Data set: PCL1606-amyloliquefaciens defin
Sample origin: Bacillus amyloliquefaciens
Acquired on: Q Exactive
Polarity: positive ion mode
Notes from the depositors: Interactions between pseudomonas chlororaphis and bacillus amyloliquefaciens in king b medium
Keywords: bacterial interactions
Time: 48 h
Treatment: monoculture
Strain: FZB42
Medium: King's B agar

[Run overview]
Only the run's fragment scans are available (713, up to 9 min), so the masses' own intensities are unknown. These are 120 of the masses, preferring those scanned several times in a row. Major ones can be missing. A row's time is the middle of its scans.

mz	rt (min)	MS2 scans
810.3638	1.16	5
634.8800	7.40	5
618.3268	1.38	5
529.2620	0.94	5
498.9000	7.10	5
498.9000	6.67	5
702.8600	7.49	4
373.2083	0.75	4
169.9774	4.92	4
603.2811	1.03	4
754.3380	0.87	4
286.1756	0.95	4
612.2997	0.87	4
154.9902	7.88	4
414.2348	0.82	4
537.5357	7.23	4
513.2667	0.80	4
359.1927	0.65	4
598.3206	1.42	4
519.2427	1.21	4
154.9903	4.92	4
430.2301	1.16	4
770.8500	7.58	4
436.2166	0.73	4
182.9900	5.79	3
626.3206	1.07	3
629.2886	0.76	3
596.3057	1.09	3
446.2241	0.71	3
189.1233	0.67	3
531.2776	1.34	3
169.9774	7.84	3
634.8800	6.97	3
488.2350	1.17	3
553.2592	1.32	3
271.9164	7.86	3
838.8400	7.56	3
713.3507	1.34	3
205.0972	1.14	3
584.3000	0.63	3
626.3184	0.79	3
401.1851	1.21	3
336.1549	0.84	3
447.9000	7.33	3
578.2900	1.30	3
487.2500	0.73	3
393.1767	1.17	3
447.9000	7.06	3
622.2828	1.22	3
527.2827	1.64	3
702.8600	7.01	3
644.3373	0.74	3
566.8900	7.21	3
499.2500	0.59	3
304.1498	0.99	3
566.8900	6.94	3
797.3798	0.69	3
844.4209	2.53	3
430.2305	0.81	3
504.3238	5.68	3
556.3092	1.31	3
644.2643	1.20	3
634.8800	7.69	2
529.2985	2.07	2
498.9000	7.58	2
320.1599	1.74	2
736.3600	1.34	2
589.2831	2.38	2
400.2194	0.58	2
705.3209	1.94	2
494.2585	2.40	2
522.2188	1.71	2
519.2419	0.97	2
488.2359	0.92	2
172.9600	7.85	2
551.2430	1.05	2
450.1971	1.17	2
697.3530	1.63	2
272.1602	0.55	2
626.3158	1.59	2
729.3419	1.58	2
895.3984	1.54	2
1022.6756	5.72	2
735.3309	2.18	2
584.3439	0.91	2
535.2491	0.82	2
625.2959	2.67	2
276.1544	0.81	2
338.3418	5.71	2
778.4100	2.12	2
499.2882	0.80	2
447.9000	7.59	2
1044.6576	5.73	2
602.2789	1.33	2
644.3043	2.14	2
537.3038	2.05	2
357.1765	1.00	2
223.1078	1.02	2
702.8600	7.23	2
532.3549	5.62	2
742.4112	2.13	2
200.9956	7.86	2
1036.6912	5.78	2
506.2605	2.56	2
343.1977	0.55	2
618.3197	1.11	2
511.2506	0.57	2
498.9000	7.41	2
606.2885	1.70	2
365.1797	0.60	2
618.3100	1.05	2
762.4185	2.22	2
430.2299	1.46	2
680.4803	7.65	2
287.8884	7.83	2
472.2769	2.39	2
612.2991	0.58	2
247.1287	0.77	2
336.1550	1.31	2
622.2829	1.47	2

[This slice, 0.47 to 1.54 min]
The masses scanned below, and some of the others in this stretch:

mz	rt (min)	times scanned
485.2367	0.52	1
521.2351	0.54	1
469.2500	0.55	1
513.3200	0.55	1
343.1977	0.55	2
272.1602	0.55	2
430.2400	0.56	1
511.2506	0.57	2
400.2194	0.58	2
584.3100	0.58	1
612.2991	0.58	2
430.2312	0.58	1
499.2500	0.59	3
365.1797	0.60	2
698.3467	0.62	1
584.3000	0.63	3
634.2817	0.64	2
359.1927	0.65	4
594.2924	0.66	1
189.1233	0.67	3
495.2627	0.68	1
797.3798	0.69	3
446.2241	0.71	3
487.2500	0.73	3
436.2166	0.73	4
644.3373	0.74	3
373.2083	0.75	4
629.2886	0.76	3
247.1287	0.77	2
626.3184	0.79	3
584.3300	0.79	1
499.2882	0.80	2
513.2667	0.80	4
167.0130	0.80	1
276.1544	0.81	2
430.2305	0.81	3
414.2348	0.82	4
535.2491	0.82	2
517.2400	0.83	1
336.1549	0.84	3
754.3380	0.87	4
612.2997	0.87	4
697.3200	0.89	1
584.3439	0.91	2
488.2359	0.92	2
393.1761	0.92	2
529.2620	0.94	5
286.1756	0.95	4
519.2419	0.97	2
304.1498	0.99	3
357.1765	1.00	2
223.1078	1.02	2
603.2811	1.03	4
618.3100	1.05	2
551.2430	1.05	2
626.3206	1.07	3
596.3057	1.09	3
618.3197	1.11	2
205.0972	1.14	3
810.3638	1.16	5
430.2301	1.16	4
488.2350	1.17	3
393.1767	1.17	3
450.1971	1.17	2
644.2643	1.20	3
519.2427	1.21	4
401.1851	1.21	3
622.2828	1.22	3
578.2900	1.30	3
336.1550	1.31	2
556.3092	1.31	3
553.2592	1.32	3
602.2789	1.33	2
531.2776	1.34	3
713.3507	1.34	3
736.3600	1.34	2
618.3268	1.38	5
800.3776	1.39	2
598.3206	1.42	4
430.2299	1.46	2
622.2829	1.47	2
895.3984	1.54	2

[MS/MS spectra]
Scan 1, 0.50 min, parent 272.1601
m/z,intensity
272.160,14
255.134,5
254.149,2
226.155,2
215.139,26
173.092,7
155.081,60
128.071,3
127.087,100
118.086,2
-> Tentatively Gly-Pro-Val, CC(C)C(NC(=O)C1CCCN1C(=O)CN)C(=O)O or a related isomer (C12H21N3O4, [M+H]+). (p = 0.64).
Assigned peaks: 127.087 C6H11N2O+; 155.081 C7H11N2O2+; 173.092 C7H13N2O3+ (loss of C5H9NO); 215.139 C10H19N2O3+ (loss of C2H3NO); 255.134 C12H19N2O4+ (loss of NH3); 272.160 C12H22N3O4+ precursor

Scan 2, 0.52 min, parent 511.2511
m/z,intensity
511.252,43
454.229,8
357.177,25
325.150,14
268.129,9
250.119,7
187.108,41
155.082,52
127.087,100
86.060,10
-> Tentatively CC(NC(=O)C1CCCN1C(=O)CNC(=O)C1CC(O)CN1C(=O)C1CCCN1C(=O)CN)C(=O)O or a related isomer (C22H34N6O8, [M+H]+). (p = 0.62).
Assigned peaks: 86.060 C4H8NO+; 127.087 C6H11N2O+; 155.082 C7H11N2O2+; 187.108 C8H15N2O3+; 250.119 C12H16N3O3+; 268.129 C12H18N3O4+; 325.150 C14H21N4O5+; 357.177 C15H25N4O6+; 454.229 C20H32N5O7+ (loss of C2H3NO); 511.252 C22H35N6O8+ precursor

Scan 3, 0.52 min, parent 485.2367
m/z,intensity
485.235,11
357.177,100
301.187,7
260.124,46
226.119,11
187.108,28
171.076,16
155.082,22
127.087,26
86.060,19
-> Likely formula C20H32N6O8 ([M+H]+, ion C20H33N6O8+). (p = 0.74).
Assigned peaks: 86.060 C4H8NO+; 127.087 C6H11N2O+; 155.082 C7H11N2O2+; 171.076 C7H11N2O3+; 187.108 C8H15N2O3+; 226.119 C10H16N3O3+; 260.124 C10H18N3O5+; 301.187 C13H25N4O4+; 357.177 C15H25N4O6+; 485.235 C20H33N6O8+ precursor

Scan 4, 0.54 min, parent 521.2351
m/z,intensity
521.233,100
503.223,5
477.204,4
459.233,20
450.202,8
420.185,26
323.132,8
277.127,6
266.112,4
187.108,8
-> Ion formula probably C21H34N6NaO8+. A better scan would help confirm this. (p = 0.65).
Assigned peaks: 187.108 C8H15N2O3+; 277.127 C11H18N4NaO3+; 420.185 C17H27N5NaO6+; 459.233 C20H32N6NaO5+ (loss of CH2O3); 503.223 C21H32N6NaO7+ (loss of H2O); 521.233 C21H34N6NaO8+ precursor

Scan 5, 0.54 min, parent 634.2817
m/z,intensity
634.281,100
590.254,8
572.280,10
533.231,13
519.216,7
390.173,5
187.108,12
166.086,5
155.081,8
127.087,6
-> Likely formula C26H41N7O10 ([M+Na]+, ion C26H41N7NaO10+). Another ion of the same compound would help confirm this. (p = 0.89).
Assigned peaks: 127.087 C6H11N2O+; 155.081 C7H11N2O2+; 166.086 C9H12NO2+; 187.108 C8H15N2O3+; 519.216 C21H32N6NaO8+; 533.231 C22H34N6NaO8+; 572.280 C25H39N7NaO7+ (loss of CH2O3); 590.254 C24H37N7NaO9+ (loss of C2H4O); 634.281 C26H41N7NaO10+ precursor

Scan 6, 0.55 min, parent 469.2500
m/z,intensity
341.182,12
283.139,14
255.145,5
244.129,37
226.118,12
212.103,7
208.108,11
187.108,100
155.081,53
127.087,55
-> By mass alone: 155.081 C7H11N2O2+, 127.087 C6H11N2O+. Formula candidates: C18H37N4O10+, score 0.17. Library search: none.

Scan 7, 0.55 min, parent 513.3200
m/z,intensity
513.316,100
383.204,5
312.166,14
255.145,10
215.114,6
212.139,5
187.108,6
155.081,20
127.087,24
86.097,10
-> By mass alone: 155.081 C7H11N2O2+, 127.087 C6H11N2O+, 86.097 C5H12N+. Possible markers: 86.097 (leucine or isoleucine immonium). Formula: undetermined. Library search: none.

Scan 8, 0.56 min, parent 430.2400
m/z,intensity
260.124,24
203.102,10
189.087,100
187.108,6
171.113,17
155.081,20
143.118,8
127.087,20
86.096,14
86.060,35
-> By mass alone: 171.113 C8H15N2O2+, 155.081 C7H11N2O2+, 143.118 C7H15N2O+, 127.087 C6H11N2O+, 86.096 C5H12N+, 86.060 C4H8NO+. Formula: undetermined. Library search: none.

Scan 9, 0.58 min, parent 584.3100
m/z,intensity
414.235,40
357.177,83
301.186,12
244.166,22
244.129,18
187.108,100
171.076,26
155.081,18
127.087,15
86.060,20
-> By mass alone: 171.076 C7H11N2O3+, 155.081 C7H11N2O2+, 127.087 C6H11N2O+, 86.060 C4H8NO+. Formula: undetermined. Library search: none.

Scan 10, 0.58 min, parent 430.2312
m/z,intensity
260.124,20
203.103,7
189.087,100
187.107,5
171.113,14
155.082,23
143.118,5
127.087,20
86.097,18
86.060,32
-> Likely formula C18H31N5O7 ([M+H]+, ion C18H32N5O7+). (p = 0.74). Class: Polypeptides.
Assigned peaks: 86.060 C4H8NO+; 86.097 C5H12N+; 127.087 C6H11N2O+; 143.118 C7H15N2O+; 155.082 C7H11N2O2+; 171.113 C8H15N2O2+; 187.107 C8H15N2O3+; 189.087 C7H13N2O4+; 203.103 C8H15N2O4+; 260.124 C10H18N3O5+
Structure candidates for C18H31N5O7 [M+H]+, most likely first: CC(C)CC(NC(=O)C1CCCN1C(=O)CN)C(=O)NCC(=O)NC(CO)C(=O)O, p=0.07; CCC(C)C(NC(=O)C1CCCN1C(=O)CN)C(=O)NCC(=O)NC(CO)C(=O)O, p=0.04; not listed, p=0.89

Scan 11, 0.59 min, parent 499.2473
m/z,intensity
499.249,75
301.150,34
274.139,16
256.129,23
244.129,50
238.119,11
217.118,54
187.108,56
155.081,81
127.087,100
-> By mass alone: 155.081 C7H11N2O2+, 127.087 C6H11N2O+. Formula: undetermined. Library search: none.

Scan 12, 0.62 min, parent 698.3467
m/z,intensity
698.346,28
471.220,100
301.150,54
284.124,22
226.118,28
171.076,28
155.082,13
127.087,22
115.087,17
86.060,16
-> Likely formula C29H47N9O11 ([M+H]+, ion C29H48N9O11+). (p = 0.79).
Assigned peaks: 86.060 C4H8NO+; 115.087 C5H11N2O+; 127.087 C6H11N2O+; 155.082 C7H11N2O2+; 171.076 C7H11N2O3+; 226.118 C10H16N3O3+; 284.124 C12H18N3O5+; 471.220 C19H31N6O8+; 698.346 C29H48N9O11+ precursor

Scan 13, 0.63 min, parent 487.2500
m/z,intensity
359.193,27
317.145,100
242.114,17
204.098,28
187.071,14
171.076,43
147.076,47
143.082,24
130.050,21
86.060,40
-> Likely formula C20H34N6O8 ([M+H]+, ion C20H35N6O8+). A better scan would help confirm this. (p = 0.73).
Assigned peaks: 86.060 C4H8NO+; 130.050 C5H8NO3+; 143.082 C6H11N2O2+; 147.076 C5H11N2O3+; 171.076 C7H11N2O3+; 187.071 C7H11N2O4+; 204.098 C7H14N3O4+; 242.114 C10H16N3O4+; 317.145 C12H21N4O6+; 359.193 C15H27N4O6+

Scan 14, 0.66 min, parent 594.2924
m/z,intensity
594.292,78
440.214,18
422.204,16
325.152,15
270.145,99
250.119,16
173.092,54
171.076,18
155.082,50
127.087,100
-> By mass alone: 173.092 C7H13N2O3+, 171.076 C7H11N2O3+, 155.082 C7H11N2O2+, 127.087 C6H11N2O+. Formula candidates: C31H40N5O7+, score 0.11. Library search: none.

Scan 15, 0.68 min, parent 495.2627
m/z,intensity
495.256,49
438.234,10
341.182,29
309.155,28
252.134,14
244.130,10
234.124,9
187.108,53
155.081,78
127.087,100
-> By mass alone: 155.081 C7H11N2O2+, 127.087 C6H11N2O+. Formula: undetermined. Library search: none.

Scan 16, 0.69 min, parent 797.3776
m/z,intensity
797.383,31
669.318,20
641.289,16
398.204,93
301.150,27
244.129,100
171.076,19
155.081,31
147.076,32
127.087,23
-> Likely formula C33H52N10O13 ([M+H]+, ion C33H53N10O13+). (p = 0.75).
Assigned peaks: 127.087 C6H11N2O+; 147.076 C5H11N2O3+; 155.081 C7H11N2O2+; 171.076 C7H11N2O3+; 244.129 C10H18N3O4+; 641.289 C26H41N8O11+; 797.383 C33H53N10O13+ precursor

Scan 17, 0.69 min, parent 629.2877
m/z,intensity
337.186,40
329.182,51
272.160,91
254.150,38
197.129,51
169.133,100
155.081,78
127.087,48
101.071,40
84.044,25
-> Likely formula C25H40N8O11 ([M+H]+, ion C25H41N8O11+). (p = 0.82).
Assigned peaks: 84.044 C4H6NO+; 101.071 C4H9N2O+; 127.087 C6H11N2O+; 155.081 C7H11N2O2+; 169.133 C9H17N2O+; 197.129 C10H17N2O2+; 254.150 C12H20N3O3+; 272.160 C12H22N3O4+
Structure candidates for C25H40N8O11 [M+H]+, most likely first: CC(C)C(NC(=O)C1CCCN1C(=O)CNC(=O)C(CCC(N)=O)NC(=O)C(CC(=O)O)NC(=O)CN)C(=O)NCC(=O)O (in silico), p=0.17; not listed, p=0.83

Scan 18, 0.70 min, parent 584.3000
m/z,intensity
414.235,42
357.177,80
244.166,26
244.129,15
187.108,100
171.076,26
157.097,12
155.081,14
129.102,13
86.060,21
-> By mass alone: 171.076 C7H11N2O3+, 157.097 C7H13N2O2+, 155.081 C7H11N2O2+, 129.102 C6H13N2O+, 86.060 C4H8NO+. Formula: undetermined. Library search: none.

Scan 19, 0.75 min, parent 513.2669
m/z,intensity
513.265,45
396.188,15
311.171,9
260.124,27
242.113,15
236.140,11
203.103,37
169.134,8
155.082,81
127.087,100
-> [M+H]+ of C22H36N6O8; probably CC(C)C(NC(=O)C1CCCN1C(=O)CN)C(=O)NCC(=O)N1CCCC1C(=O)NC(CO)C(=O)O or a near isomer. (p = 0.72).
Assigned peaks: 127.087 C6H11N2O+; 155.082 C7H11N2O2+; 169.134 C9H17N2O+; 203.103 C8H15N2O4+; 236.140 C12H18N3O2+; 242.113 C10H16N3O4+; 260.124 C10H18N3O5+; 396.188 C17H26N5O6+; 513.265 C22H37N6O8+ precursor

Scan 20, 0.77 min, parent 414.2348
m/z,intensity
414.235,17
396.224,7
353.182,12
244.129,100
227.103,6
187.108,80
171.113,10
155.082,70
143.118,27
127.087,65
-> [M+H]+ of C18H31N5O6; probably CC(N)C(=O)NC(C(=O)NCC(=O)N1CCCC1C(=O)NC(C)C(=O)O)C(C)C or a near isomer. (p = 0.73).
Assigned peaks: 127.087 C6H11N2O+; 143.118 C7H15N2O+; 155.082 C7H11N2O2+; 171.113 C8H15N2O2+; 187.108 C8H15N2O3+; 227.103 C10H15N2O4+; 244.129 C10H18N3O4+; 353.182 C16H25N4O5+ (loss of C2H7NO); 396.224 C18H30N5O5+ (loss of H2O); 414.235 C18H32N5O6+ precursor

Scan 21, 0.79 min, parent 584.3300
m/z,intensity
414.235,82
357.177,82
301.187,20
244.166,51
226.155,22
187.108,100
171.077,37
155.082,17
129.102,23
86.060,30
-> By mass alone: 171.077 C7H11N2O3+, 155.082 C7H11N2O2+, 129.102 C6H13N2O+, 86.060 C4H8NO+. Formula candidates: C27H46N5O9+, score 0.21. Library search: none.

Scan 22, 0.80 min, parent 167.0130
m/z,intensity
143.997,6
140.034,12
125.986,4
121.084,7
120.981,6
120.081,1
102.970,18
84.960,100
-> Probably not a sample metabolite as such: calcium adduct ion, CaC5H7N2O2+. (p = 0.86)

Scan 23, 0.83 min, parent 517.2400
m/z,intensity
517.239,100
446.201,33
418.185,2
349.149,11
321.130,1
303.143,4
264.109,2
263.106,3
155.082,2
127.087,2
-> Ion formula probably C22H34N6NaO7+. Another ion of the same compound would help confirm this. (p = 0.55).
Assigned peaks: 127.087 C6H11N2O+; 155.082 C7H11N2O2+; 263.106 C18H15O2+; 349.149 C14H22N4NaO5+; 446.201 C19H29N5NaO6+ (loss of C3H5NO); 517.239 C22H34N6NaO7+ precursor

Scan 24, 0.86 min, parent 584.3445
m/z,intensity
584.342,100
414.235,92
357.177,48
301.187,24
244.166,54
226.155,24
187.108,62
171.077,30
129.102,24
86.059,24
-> By mass alone: 171.077 C7H11N2O3+, 129.102 C6H13N2O+. Formula candidates: C31H46N5O6+, score 0.12. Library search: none.

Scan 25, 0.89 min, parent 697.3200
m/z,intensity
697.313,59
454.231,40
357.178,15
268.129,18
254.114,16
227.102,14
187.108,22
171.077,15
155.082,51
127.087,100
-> By mass alone: 155.082 C7H11N2O2+, 127.087 C6H11N2O+. Formula: undetermined. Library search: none.

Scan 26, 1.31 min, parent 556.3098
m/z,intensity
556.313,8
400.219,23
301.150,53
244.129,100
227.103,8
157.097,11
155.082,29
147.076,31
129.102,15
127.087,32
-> Likely formula C24H41N7O8 ([M+H]+, ion C24H42N7O8+). (p = 0.97).
Assigned peaks: 127.087 C6H11N2O+; 129.102 C6H13N2O+; 147.076 C5H11N2O3+; 155.082 C7H11N2O2+; 157.097 C7H13N2O2+; 244.129 C10H18N3O4+; 301.150 C12H21N4O5+; 400.219 C17H30N5O6+; 556.313 C24H42N7O8+ precursor

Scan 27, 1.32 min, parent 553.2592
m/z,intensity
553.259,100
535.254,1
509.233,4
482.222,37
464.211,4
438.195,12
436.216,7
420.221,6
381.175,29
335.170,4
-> Likely formula C22H38N6O9 ([M+Na]+, ion C22H38N6NaO9+). (p = 0.95).
Assigned peaks: 436.216 C18H31N5NaO6+; 438.195 C17H29N5NaO7+; 464.211 C19H31N5NaO7+ (loss of C3H7NO2); 482.222 C19H33N5NaO8+ (loss of C3H5NO); 509.233 C20H34N6NaO8+ (loss of C2H4O); 553.259 C22H38N6NaO9+ precursor

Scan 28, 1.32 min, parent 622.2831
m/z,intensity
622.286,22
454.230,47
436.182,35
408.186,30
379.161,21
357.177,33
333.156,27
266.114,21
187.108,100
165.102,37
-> Likely formula C27H39N7O10 ([M+H]+, ion C27H40N7O10+). (p = 0.95).
Assigned peaks: 165.102 C9H13N2O+; 187.108 C8H15N2O3+; 266.114 C12H16N3O4+; 436.182 C19H26N5O7+; 454.230 C20H32N5O7+; 622.286 C27H40N7O10+ precursor
Structure candidates for C27H39N7O10 [M+H]+, most likely first: CC(NC(=O)C1CCCN1C(=O)CNC(=O)C1CC(O)CN1C(=O)C1CCCN1C(=O)CNC(=O)C1CCC(=O)N1)C(=O)O (in silico), p=0.15; not listed, p=0.85

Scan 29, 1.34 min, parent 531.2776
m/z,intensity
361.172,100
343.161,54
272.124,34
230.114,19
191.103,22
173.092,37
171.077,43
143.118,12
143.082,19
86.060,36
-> Elutes with scan 27, and the two masses fit one molecule, C22H38N6O9, as [M+Na]+ there and [M+H]+ here. The ion is then C22H39N6O9+.
Assigned peaks: 86.060 C4H8NO+; 143.082 C6H11N2O2+; 143.118 C7H15N2O+; 171.077 C7H11N2O3+; 173.092 C7H13N2O3+; 191.103 C7H15N2O4+; 230.114 C9H16N3O4+; 272.124 C11H18N3O5+; 343.161 C14H23N4O6+; 361.172 C14H25N4O7+

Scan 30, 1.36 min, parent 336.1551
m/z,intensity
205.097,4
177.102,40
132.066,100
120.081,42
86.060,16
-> Likely formula C16H21N3O5 ([M+H]+, ion C16H22N3O5+). (p = 1.00).
Assigned peaks: 86.060 C4H8NO+; 120.081 C8H10N+; 132.066 C5H10NO3+; 177.102 C10H13N2O+; 205.097 C11H13N2O2+
Structure candidates for C16H21N3O5 [M+H]+, most likely first: NCC(=O)NC(Cc1ccccc1)C(=O)N1CC(O)CC1C(=O)O (in silico), p=0.13; NC(Cc1ccccc1)C(=O)NCC(=O)N1CC(O)CC1C(=O)O (in silico), p=0.08; not listed, p=0.79

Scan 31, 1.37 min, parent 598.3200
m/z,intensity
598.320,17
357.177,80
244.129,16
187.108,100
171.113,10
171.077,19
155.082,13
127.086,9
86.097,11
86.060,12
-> Likely formula C26H43N7O9 ([M+H]+, ion C26H44N7O9+). (p = 0.91). Class: Polypeptides.
Assigned peaks: 86.060 C4H8NO+; 86.097 C5H12N+; 127.086 C6H11N2O+; 155.082 C7H11N2O2+; 171.077 C7H11N2O3+; 171.113 C8H15N2O2+; 187.108 C8H15N2O3+; 244.129 C10H18N3O4+; 357.177 C15H25N4O6+; 598.320 C26H44N7O9+ precursor

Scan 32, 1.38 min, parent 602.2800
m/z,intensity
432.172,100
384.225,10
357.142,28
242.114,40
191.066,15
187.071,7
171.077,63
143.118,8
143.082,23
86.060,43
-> Likely formula C24H39N7O11 ([M+H]+, ion C24H40N7O11+). (p = 0.99).
Assigned peaks: 86.060 C4H8NO+; 143.082 C6H11N2O2+; 143.118 C7H15N2O+; 171.077 C7H11N2O3+; 187.071 C7H11N2O4+; 191.066 C6H11N2O5+; 242.114 C10H16N3O4+; 357.142 C14H21N4O7+; 384.225 C17H30N5O5+; 432.172 C16H26N5O9+

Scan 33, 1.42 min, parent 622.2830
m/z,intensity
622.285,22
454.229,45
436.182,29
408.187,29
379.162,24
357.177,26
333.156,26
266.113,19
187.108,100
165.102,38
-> Likely formula C27H39N7O10 ([M+H]+, ion C27H40N7O10+). (p = 0.95).
Assigned peaks: 165.102 C9H13N2O+; 187.108 C8H15N2O3+; 266.113 C12H16N3O4+; 379.162 C17H23N4O6+; 436.182 C19H26N5O7+; 454.229 C20H32N5O7+; 622.285 C27H40N7O10+ precursor
Structure candidates for C27H39N7O10 [M+H]+, most likely first: CC(NC(=O)C1CCCN1C(=O)CNC(=O)C1CC(O)CN1C(=O)C1CCCN1C(=O)CNC(=O)C1CCC(=O)N1)C(=O)O (in silico), p=0.15; not listed, p=0.85

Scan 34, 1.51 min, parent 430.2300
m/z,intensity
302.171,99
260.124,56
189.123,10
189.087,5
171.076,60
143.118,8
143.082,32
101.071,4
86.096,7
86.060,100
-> Likely formula C18H31N5O7 ([M+H]+, ion C18H32N5O7+). (p = 0.99).
Assigned peaks: 86.060 C4H8NO+; 86.096 C5H12N+; 101.071 C4H9N2O+; 143.082 C6H11N2O2+; 143.118 C7H15N2O+; 171.076 C7H11N2O3+; 189.087 C7H13N2O4+; 189.123 C8H17N2O3+; 260.124 C10H18N3O5+; 302.171 C13H24N3O5+

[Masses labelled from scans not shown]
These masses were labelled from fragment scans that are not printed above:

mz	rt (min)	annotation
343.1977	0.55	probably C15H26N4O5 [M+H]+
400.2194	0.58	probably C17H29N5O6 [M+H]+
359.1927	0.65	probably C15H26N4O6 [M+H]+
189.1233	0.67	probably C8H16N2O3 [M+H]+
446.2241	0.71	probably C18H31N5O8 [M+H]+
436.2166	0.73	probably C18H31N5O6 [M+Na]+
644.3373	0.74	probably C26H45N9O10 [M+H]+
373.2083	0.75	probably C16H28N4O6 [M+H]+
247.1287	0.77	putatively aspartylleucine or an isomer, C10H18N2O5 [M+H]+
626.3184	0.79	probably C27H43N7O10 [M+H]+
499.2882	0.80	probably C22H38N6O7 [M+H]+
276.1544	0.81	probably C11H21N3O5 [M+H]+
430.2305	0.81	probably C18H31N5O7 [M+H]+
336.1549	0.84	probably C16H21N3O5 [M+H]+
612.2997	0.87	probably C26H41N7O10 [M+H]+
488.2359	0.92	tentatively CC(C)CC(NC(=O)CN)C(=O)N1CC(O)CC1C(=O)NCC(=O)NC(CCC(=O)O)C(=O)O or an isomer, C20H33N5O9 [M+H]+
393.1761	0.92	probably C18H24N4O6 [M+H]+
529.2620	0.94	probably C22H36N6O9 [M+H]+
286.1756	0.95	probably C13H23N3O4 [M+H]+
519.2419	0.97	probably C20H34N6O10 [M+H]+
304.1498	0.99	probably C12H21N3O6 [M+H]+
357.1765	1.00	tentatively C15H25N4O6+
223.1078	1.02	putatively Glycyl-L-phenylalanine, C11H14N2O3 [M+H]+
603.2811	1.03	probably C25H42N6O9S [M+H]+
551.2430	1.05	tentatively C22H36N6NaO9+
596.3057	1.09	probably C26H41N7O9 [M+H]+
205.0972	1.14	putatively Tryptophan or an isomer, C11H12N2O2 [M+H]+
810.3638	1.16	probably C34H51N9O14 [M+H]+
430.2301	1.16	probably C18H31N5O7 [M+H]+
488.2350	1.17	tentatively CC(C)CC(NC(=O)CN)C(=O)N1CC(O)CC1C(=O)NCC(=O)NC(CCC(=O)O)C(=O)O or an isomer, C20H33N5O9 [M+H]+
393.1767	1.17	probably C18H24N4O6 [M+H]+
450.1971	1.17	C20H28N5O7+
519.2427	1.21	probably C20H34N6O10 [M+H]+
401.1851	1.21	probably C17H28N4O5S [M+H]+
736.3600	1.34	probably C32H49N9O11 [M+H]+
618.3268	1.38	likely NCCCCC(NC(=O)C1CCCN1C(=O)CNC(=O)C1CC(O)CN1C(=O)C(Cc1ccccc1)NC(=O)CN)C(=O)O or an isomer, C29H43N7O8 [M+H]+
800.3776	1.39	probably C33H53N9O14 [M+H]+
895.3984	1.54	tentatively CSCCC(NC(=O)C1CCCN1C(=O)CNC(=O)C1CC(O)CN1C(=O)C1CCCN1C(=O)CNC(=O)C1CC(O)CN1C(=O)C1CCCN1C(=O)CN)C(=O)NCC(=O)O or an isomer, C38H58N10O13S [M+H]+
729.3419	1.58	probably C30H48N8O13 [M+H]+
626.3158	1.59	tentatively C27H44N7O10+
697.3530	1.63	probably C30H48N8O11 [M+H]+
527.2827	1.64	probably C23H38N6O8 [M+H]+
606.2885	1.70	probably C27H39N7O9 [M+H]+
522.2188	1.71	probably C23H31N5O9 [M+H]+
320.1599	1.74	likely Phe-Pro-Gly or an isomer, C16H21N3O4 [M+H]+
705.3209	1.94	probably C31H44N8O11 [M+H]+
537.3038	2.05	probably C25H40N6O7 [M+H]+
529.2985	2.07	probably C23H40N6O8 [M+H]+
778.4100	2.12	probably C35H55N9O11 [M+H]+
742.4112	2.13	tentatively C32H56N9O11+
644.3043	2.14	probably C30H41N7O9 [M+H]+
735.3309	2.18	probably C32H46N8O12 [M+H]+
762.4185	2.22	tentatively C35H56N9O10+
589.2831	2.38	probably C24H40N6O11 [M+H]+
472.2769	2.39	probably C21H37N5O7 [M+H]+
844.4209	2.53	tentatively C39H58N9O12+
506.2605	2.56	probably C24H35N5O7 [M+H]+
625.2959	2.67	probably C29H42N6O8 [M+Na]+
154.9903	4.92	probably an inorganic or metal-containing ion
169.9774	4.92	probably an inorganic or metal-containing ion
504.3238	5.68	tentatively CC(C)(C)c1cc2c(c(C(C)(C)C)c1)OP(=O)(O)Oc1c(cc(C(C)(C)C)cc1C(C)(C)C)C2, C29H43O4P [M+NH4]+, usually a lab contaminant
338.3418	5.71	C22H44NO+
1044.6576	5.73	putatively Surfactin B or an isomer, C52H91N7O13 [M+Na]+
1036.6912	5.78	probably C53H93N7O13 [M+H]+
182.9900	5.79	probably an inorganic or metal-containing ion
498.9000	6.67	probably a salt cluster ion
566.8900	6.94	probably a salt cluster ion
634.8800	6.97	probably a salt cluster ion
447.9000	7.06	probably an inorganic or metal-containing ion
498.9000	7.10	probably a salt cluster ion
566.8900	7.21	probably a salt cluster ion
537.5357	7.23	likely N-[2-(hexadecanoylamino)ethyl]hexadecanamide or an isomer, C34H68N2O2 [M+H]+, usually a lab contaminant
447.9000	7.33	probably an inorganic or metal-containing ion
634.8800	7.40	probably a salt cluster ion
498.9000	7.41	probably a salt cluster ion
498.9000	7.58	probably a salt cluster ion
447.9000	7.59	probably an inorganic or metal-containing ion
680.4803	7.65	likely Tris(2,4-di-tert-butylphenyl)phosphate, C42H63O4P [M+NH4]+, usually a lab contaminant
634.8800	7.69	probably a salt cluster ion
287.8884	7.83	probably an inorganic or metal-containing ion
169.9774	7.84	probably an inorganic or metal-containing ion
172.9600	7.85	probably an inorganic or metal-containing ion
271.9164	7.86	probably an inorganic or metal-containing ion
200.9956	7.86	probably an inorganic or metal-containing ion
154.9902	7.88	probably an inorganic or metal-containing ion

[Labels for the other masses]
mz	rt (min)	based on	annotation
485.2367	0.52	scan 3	probably C20H32N6O8 [M+H]+
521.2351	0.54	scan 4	tentatively C21H34N6NaO8+
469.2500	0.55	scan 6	unknown
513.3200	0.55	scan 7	unknown
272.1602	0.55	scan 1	tentatively Gly-Pro-Val or an isomer, C12H21N3O4 [M+H]+
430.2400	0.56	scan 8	unknown
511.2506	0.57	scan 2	tentatively CC(NC(=O)C1CCCN1C(=O)CNC(=O)C1CC(O)CN1C(=O)C1CCCN1C(=O)CN)C(=O)O or an isomer, C22H34N6O8 [M+H]+
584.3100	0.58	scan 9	unknown
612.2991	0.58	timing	probably [M+H]+ of the molecule that gives 634.2817 (C26H41N7O10)
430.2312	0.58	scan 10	probably C18H31N5O7 [M+H]+
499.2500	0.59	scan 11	unknown
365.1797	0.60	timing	probably [M+Na]+ of the molecule that gives 343.1977 (C15H26N4O5)
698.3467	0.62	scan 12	probably C29H47N9O11 [M+H]+
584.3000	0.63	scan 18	unknown
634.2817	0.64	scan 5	probably C26H41N7O10 [M+Na]+
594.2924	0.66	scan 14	unknown
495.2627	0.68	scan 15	unknown
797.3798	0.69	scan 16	probably C33H52N10O13 [M+H]+
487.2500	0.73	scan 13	probably C20H34N6O8 [M+H]+
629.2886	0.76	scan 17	probably C25H40N8O11 [M+H]+
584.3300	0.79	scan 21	unknown
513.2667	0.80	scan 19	likely CC(C)C(NC(=O)C1CCCN1C(=O)CN)C(=O)NCC(=O)N1CCCC1C(=O)NC(CO)C(=O)O or an isomer, C22H36N6O8 [M+H]+
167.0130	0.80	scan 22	probably a calcium adduct ion
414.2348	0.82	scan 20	likely CC(N)C(=O)NC(C(=O)NCC(=O)N1CCCC1C(=O)NC(C)C(=O)O)C(C)C or an isomer, C18H31N5O6 [M+H]+
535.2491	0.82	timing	probably [M+Na]+ of the molecule that gives 513.2667 (C22H36N6O8)
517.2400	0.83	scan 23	tentatively C22H34N6NaO7+
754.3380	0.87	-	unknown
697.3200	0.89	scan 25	unknown
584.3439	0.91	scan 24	unknown
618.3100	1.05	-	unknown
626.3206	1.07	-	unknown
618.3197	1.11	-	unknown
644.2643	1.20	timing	probably [M+Na]+ of the molecule that gives 622.2828 (C27H39N7O10)
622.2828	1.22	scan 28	probably C27H39N7O10 [M+H]+
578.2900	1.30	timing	probably [M+Na]+ of the molecule that gives 556.3092 (C24H41N7O8)
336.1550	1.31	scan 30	probably C16H21N3O5 [M+H]+
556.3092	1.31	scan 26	probably C24H41N7O8 [M+H]+
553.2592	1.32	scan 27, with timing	probably [M+Na]+ of the molecule that gives 531.2776 (C22H38N6O9)
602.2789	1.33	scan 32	probably C24H39N7O11 [M+H]+
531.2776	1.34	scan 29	probably C22H38N6O9 [M+H]+
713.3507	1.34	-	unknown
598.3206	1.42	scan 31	probably C26H43N7O9 [M+H]+
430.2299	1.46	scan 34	probably C18H31N5O7 [M+H]+
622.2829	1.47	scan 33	probably C27H39N7O10 [M+H]+
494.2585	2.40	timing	probably [M+Na]+ of the molecule that gives 472.2769 (C21H37N5O7)
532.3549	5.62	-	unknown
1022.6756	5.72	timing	probably [M+H]+ of the molecule that gives 1044.6576 (putatively Surfactin B or an isomer)
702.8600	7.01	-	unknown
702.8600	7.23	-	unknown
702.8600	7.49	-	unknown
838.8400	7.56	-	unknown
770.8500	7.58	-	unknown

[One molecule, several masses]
- At 0.55 min, 2 masses probably come from one molecule, C15H26N4O5: 343.1977 [M+H]+ and 365.1797 [M+Na]+.
- At 0.64 min, 2 masses probably come from one molecule, C26H41N7O10: 634.2817 [M+Na]+ and 612.2991 [M+H]+.
- At 0.80 min, 2 masses probably come from one molecule, likely CC(C)C(NC(=O)C1CCCN1C(=O)CN)C(=O)NCC(=O)N1CCCC1C(=O)NC(CO)C(=O)O or an isomer (C22H36N6O8): 513.2667 [M+H]+ and 535.2491 [M+Na]+.
- At 1.22 min, 2 masses probably come from one molecule, C27H39N7O10: 622.2828 [M+H]+ and 644.2643 [M+Na]+.
- At 1.31 min, 2 masses probably come from one molecule, C24H41N7O8: 556.3092 [M+H]+ and 578.2900 [M+Na]+.
- At 1.34 min, 2 masses probably come from one molecule, C22H38N6O9: 531.2776 [M+H]+ and 553.2592 [M+Na]+.
- At 2.39 min, 2 masses probably come from one molecule, C21H37N5O7: 472.2769 [M+H]+ and 494.2585 [M+Na]+.
- At 5.73 min, 2 masses probably come from one molecule, putatively Surfactin B or an isomer (C52H91N7O13): 1044.6576 [M+Na]+ and 1022.6756 [M+H]+.